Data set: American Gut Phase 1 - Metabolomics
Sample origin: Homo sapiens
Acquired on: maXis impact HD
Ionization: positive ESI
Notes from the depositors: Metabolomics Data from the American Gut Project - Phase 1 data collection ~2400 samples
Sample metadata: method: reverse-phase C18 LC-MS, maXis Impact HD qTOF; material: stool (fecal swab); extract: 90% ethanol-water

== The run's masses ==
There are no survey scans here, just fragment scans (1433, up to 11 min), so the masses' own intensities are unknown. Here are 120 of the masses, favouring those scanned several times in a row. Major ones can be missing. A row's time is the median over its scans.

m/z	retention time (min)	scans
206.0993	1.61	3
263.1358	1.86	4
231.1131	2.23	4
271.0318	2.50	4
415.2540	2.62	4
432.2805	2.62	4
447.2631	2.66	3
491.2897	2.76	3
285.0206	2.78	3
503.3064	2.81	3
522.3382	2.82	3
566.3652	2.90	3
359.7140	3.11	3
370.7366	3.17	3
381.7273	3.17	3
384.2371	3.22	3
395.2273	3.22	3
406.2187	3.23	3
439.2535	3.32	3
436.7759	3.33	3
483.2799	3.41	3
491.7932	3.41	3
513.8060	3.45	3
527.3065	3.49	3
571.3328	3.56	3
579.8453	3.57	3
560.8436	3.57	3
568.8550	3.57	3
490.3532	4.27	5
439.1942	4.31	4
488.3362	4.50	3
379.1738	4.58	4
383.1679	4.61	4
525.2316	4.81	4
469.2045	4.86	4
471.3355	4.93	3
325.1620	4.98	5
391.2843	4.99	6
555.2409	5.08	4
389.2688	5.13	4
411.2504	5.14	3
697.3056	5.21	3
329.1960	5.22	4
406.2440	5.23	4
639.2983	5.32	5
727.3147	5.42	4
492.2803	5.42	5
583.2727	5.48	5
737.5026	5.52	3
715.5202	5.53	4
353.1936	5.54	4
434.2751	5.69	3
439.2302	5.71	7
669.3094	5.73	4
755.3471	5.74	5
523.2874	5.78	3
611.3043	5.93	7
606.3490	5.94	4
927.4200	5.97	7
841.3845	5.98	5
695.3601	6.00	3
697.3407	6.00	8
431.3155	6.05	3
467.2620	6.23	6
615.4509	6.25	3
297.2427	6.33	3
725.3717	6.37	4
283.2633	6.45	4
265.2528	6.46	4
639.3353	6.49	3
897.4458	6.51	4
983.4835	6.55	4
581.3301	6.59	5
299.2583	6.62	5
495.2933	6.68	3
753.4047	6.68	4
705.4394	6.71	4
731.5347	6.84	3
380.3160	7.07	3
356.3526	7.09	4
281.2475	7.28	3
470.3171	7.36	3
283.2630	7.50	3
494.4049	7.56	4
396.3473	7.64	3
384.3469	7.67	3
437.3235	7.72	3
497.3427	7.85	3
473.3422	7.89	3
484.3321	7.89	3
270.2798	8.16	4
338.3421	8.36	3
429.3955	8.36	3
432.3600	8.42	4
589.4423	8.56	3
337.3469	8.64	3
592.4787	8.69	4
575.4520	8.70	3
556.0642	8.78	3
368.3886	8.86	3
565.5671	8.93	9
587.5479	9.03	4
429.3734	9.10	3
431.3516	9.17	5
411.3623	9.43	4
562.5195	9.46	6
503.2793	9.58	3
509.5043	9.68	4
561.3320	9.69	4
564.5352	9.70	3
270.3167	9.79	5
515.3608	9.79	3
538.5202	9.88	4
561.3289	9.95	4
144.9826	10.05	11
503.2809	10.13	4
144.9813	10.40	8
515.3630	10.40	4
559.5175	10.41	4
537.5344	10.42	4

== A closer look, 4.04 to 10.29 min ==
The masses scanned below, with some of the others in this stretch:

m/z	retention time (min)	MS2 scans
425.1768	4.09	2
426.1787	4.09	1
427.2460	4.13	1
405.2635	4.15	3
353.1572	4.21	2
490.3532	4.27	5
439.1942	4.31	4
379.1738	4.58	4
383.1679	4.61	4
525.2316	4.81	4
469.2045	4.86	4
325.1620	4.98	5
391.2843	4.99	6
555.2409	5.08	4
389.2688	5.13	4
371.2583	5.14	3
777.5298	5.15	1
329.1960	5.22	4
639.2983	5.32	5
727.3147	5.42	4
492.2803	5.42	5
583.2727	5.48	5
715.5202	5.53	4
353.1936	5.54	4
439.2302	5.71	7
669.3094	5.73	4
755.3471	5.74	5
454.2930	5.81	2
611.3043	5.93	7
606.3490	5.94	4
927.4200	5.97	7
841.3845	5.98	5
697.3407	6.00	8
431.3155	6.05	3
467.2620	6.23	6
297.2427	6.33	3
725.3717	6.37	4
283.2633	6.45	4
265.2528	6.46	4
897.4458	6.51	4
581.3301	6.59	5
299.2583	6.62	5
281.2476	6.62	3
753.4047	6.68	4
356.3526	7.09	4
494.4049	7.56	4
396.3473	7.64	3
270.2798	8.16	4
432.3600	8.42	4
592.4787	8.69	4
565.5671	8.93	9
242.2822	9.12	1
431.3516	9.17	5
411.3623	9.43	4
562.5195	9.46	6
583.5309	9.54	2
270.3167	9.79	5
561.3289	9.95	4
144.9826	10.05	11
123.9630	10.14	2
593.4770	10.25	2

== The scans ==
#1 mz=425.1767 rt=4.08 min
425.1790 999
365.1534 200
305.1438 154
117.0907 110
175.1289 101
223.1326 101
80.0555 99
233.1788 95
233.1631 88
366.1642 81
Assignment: Best ion formula, uncertain: C19H30NaO9+. A better scan would help confirm this.

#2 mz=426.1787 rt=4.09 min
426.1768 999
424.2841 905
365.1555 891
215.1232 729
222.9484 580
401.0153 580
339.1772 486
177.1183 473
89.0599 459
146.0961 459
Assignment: Small ions: 146.0961 C10H12N+, 89.0599 C4H9O2+. Formula: undetermined. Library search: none.

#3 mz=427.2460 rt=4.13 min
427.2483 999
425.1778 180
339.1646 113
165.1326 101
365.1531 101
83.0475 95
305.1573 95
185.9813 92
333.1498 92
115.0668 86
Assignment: Best ion formula, uncertain: C26H35O5+. A better scan would help confirm this.

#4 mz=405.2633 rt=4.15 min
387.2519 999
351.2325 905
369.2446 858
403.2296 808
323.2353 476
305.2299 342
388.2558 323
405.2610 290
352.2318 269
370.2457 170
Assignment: Ion formula C24H37O5+; adduct and structure open. Class: Steroids and steroid derivatives. A better scan would help confirm this.
Peaks:
  405.2610 = C24H37O5+ precursor
  387.2519 = C24H35O4+ (loss of H2O)
  351.2325 = C24H31O2+ (loss of 3 H2O)
  323.2353 = C23H31O+
  305.2299 = C16H33O5+
Structure candidates for C24H36O5 [M+H]+, most likely first:
  2beta,3beta-Dihydroxy-6-oxo-5alpha-chol-7-en-24-oic acid, CC(CCC(=O)O)C1CCC2C3=CC(=O)C4CC(O)C(O)CC4(C)C3CCC21C 0.13
  3alpha-Hydroxy-1,7-dioxo-5beta-cholan-24-oic Acid, CC(CCC(=O)O)C1CCC2C3C(=O)CC4CC(O)CC(=O)C4(C)C3CCC12C 0.06
  CC(CCC(=O)O)C1CCC2C3C(=CC(=O)C12C)C1(C)CCC(O)CC1CC3O 0.04
  none of these 0.77

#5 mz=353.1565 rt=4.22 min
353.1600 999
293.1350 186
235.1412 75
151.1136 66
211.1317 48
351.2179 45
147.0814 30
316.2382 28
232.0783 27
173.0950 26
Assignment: Precursor loses C2H4O2 to 293.1350. Formula: undetermined. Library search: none.

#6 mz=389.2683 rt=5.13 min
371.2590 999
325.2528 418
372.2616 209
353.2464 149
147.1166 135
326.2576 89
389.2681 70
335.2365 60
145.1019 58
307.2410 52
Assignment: Ion formula C24H37O4+; adduct and structure open. Class: Steroids and steroid derivatives.
Peaks:
  389.2681 = C24H37O4+ precursor
  371.2590 = C24H35O3+ (loss of H2O)
  353.2464 = C24H33O2+ (loss of 2 H2O)
  335.2365 = C24H31O+ (loss of 3 H2O)
  325.2528 = C23H33O+ (loss of CH2O2 + H2O)
  307.2410 = C23H31+
  147.1166 = C11H15+

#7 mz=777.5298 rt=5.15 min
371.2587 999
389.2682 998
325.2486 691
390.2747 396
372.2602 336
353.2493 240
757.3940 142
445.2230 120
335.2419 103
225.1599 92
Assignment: Ion formula C48H73O8+; adduct and structure open.
Peaks:
  445.2230 = C25H33O7+
  390.2747 = C24H38O4+•
  389.2682 = C24H37O4+
  371.2587 = C24H35O3+
  335.2419 = C17H35O6+

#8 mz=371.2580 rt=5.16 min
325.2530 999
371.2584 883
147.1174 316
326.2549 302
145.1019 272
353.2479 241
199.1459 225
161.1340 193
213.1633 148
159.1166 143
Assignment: Ion formula C24H35O3+; adduct and structure open.
Peaks:
  371.2584 = C24H35O3+ precursor
  353.2479 = C24H33O2+ (loss of H2O)
  325.2530 = C23H33O+ (loss of CH2O2)
  213.1633 = C16H21+
  159.1166 = C12H15+
  147.1174 = C11H15+
  145.1019 = C11H13+
Structure candidates for C24H34O3 [M+H]+, most likely first:
  CC(CCC(=O)O)C1CCC2C3C=CC4C=CCCC4(C)C3CC(=O)C12C (in silico) 0.10
  3-Oxo-5beta-chola-8(14),11-dien-24-oic Acid, CC(CCC(=O)O)C1CCC2=C3CCC4CC(=O)CCC4(C)C3C=CC21C 0.04
  none of these 0.86

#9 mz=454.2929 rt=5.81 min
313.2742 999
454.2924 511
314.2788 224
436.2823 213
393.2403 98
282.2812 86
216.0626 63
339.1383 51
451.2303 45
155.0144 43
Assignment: Fragments are those of a lysophosphatidylethanolamine. Mass fits LPE 16:0, C21H44NO7P, as [M+H]+. Branching and the place of the chain on the backbone are not determined.
Peaks:
  454.2924 = C21H45NO7P+ precursor
  436.2823 = C21H43NO6P+ (loss of H2O)
  393.2403 = C19H38O6P+ (loss of C2H7NO)
  313.2742 = C19H37O3+
  216.0626 = C5H15NO6P+

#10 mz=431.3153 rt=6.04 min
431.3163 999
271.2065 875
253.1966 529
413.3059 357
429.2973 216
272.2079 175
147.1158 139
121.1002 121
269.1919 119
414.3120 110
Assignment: Ion C27H43O4+, likely [M+H]+ of C27H42O4; structure open.
Peaks:
  431.3163 = C27H43O4+ precursor
  413.3059 = C27H41O3+ (loss of H2O)
  271.2065 = C19H27O+
  147.1158 = C11H15+
  121.1002 = C9H13+

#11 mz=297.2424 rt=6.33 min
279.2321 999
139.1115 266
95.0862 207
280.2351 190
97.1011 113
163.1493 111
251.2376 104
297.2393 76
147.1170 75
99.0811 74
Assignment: Ion C18H33O3+, likely [M+H]+ of C18H32O3; structure open.
Peaks:
  297.2393 = C18H33O3+ precursor
  279.2321 = C18H31O2+ (loss of H2O)
  251.2376 = C17H31O+ (loss of CH2O2)
  147.1170 = C11H15+
  139.1115 = C9H15O+
  99.0811 = C6H11O+
  97.1011 = C7H13+
  95.0862 = C7H11+

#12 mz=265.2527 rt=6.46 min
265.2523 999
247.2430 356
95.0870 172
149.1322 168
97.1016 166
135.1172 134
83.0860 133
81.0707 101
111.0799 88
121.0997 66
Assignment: Ion formula C18H33O+; adduct and structure open.
Peaks:
  265.2523 = C18H33O+ precursor
  247.2430 = C18H31+ (loss of H2O)
  149.1322 = C11H17+
  135.1172 = C10H15+
  111.0799 = C7H11O+
  97.1016 = C7H13+
  83.0860 = C6H11+
  81.0707 = C6H9+

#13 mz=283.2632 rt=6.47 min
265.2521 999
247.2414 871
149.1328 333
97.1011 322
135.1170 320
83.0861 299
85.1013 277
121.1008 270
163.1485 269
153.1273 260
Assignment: Ion formula C18H35O2+; adduct and structure open.
Peaks:
  265.2521 = C18H33O+ (loss of H2O)
  247.2414 = C18H31+ (loss of 2 H2O)
  153.1273 = C10H17O+
  149.1328 = C11H17+
  135.1170 = C10H15+
  121.1008 = C9H13+
  97.1011 = C7H13+
  85.1013 = C6H13+
  83.0861 = C6H11+

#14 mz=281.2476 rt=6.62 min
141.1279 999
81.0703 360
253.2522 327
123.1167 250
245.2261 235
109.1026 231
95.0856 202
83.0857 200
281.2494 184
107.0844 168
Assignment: Ion formula C18H33O2+; adduct and structure open.
Peaks:
  281.2494 = C18H33O2+ precursor
  253.2522 = C17H33O+ (loss of CO)
  245.2261 = C18H29+ (loss of 2 H2O)
  141.1279 = C9H17O+
  123.1167 = C9H15+
  107.0844 = C8H11+
  95.0856 = C7H11+
  83.0857 = C6H11+
  81.0703 = C6H9+

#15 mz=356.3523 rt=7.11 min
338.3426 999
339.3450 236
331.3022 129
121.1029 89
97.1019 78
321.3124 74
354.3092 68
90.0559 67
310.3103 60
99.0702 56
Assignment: Ion C22H46NO2+, likely [M+H]+ of C22H45NO2; structure open.
Peaks:
  338.3426 = C22H44NO+ (loss of H2O)
  310.3103 = C20H40NO+ (loss of C2H6O)
  97.1019 = C7H13+

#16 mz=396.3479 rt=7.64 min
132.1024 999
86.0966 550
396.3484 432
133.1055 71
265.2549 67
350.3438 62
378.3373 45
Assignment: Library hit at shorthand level: FA 18:1 amide of leucine | C24H45NO3 | [M+H]+. The chain is known only by its carbons and double bonds.
Peaks:
  396.3484 = C24H46NO3+ precursor
  132.1024 = C6H14NO2+
  86.0966 = C5H12N+

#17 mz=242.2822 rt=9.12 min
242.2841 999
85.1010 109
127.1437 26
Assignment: Ion formula C16H36N+; adduct and structure open.
Peaks:
  242.2841 = C16H36N+ precursor
  85.1010 = C6H13+

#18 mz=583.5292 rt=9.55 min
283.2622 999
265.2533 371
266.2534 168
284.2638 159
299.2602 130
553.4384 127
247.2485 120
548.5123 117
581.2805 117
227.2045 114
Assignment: Ion formula C36H71O5+; adduct and structure open.
Peaks:
  283.2622 = C18H35O2+
  265.2533 = C18H33O+
Structure candidates for C36H70O5 [M+H]+, most likely first:
  2-(2-hexadecanoyloxyethoxy)ethyl hexadecanoate, CCCCCCCCCCCCCCCC(=O)OCCOCCOC(=O)CCCCCCCCCCCCCCC 0.14
  12-(12-hydroxyoctadecanoyloxy)octadecanoic acid, CCCCCCC(O)CCCCCCCCCCC(=O)OC(CCCCCC)CCCCCCCCCCC(=O)O 0.13
  12-(7-hydroxyoctadecanoyloxy)octadecanoic acid, CCCCCCCCCCCC(O)CCCCCC(=O)OC(CCCCCC)CCCCCCCCCCC(=O)O 0.05
  none of these 0.68

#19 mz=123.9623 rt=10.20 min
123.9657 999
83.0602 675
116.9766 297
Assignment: Likely inorganic or metal-containing ion. A better scan would help confirm this.

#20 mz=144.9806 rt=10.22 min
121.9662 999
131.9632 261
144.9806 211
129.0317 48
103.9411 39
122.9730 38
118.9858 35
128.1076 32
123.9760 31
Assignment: Likely inorganic or metal-containing ion.

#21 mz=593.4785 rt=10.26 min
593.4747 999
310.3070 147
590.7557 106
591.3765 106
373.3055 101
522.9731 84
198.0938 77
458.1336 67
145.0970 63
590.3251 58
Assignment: Best ion formula, uncertain: C36H65O6+. A better scan would help confirm this.

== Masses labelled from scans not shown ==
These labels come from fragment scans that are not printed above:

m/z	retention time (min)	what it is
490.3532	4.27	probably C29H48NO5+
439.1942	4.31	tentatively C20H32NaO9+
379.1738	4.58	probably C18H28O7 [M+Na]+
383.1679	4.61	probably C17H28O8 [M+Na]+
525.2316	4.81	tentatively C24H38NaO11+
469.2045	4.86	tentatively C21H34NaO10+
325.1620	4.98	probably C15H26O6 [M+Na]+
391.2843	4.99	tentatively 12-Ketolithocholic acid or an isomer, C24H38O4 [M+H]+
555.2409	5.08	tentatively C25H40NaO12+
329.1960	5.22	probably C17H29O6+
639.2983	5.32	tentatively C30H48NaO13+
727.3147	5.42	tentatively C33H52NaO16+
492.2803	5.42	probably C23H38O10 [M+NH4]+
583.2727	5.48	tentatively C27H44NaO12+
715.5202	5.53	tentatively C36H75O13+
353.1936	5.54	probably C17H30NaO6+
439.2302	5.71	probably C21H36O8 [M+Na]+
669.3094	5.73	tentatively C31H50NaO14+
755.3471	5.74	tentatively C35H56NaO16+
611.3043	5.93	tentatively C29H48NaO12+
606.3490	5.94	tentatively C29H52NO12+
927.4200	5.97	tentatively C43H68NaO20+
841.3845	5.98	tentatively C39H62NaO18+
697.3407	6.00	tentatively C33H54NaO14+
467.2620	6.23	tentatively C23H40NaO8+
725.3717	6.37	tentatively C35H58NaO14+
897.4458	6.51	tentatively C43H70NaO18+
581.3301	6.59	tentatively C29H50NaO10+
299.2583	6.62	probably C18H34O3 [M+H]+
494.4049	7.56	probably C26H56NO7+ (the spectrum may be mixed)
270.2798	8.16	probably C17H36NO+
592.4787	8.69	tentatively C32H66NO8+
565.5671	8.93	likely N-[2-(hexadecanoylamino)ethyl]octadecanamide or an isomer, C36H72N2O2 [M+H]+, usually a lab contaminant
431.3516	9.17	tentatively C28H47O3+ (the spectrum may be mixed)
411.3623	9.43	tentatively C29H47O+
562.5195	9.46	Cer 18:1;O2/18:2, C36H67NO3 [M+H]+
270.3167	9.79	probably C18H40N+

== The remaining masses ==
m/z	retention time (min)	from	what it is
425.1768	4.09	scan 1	tentatively C19H30NaO9+
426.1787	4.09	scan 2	not assigned
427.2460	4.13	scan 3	tentatively C26H35O5+
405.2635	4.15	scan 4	probably C24H37O5+
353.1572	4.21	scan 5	not assigned
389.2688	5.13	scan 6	C24H37O4+
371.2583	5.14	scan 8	C24H35O3+
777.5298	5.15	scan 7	C48H73O8+
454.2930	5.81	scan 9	LPE 16:0, C21H44NO7P [M+H]+
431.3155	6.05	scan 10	probably C27H42O4 [M+H]+
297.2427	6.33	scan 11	probably C18H32O3 [M+H]+
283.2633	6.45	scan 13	C18H35O2+
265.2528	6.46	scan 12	C18H33O+
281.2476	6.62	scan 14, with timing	probably [M+H-H2O]+ of the molecule that gives 299.2583 (C18H34O3)
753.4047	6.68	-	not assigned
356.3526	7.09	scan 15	probably C22H45NO2 [M+H]+
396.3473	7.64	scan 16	putatively FA 18:1 amide of leucine, C24H45NO3 [M+H]+
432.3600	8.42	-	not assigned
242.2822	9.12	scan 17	C16H36N+
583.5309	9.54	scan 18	C36H71O5+
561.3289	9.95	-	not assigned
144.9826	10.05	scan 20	probably an inorganic or metal-containing ion
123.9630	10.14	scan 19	probably an inorganic or metal-containing ion
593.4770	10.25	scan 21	tentatively C36H65O6+

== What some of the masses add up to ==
- At 6.62 min, 2 masses probably come from one molecule, C18H34O3: 299.2583 [M+H]+ and 281.2476 [M+H-H2O]+.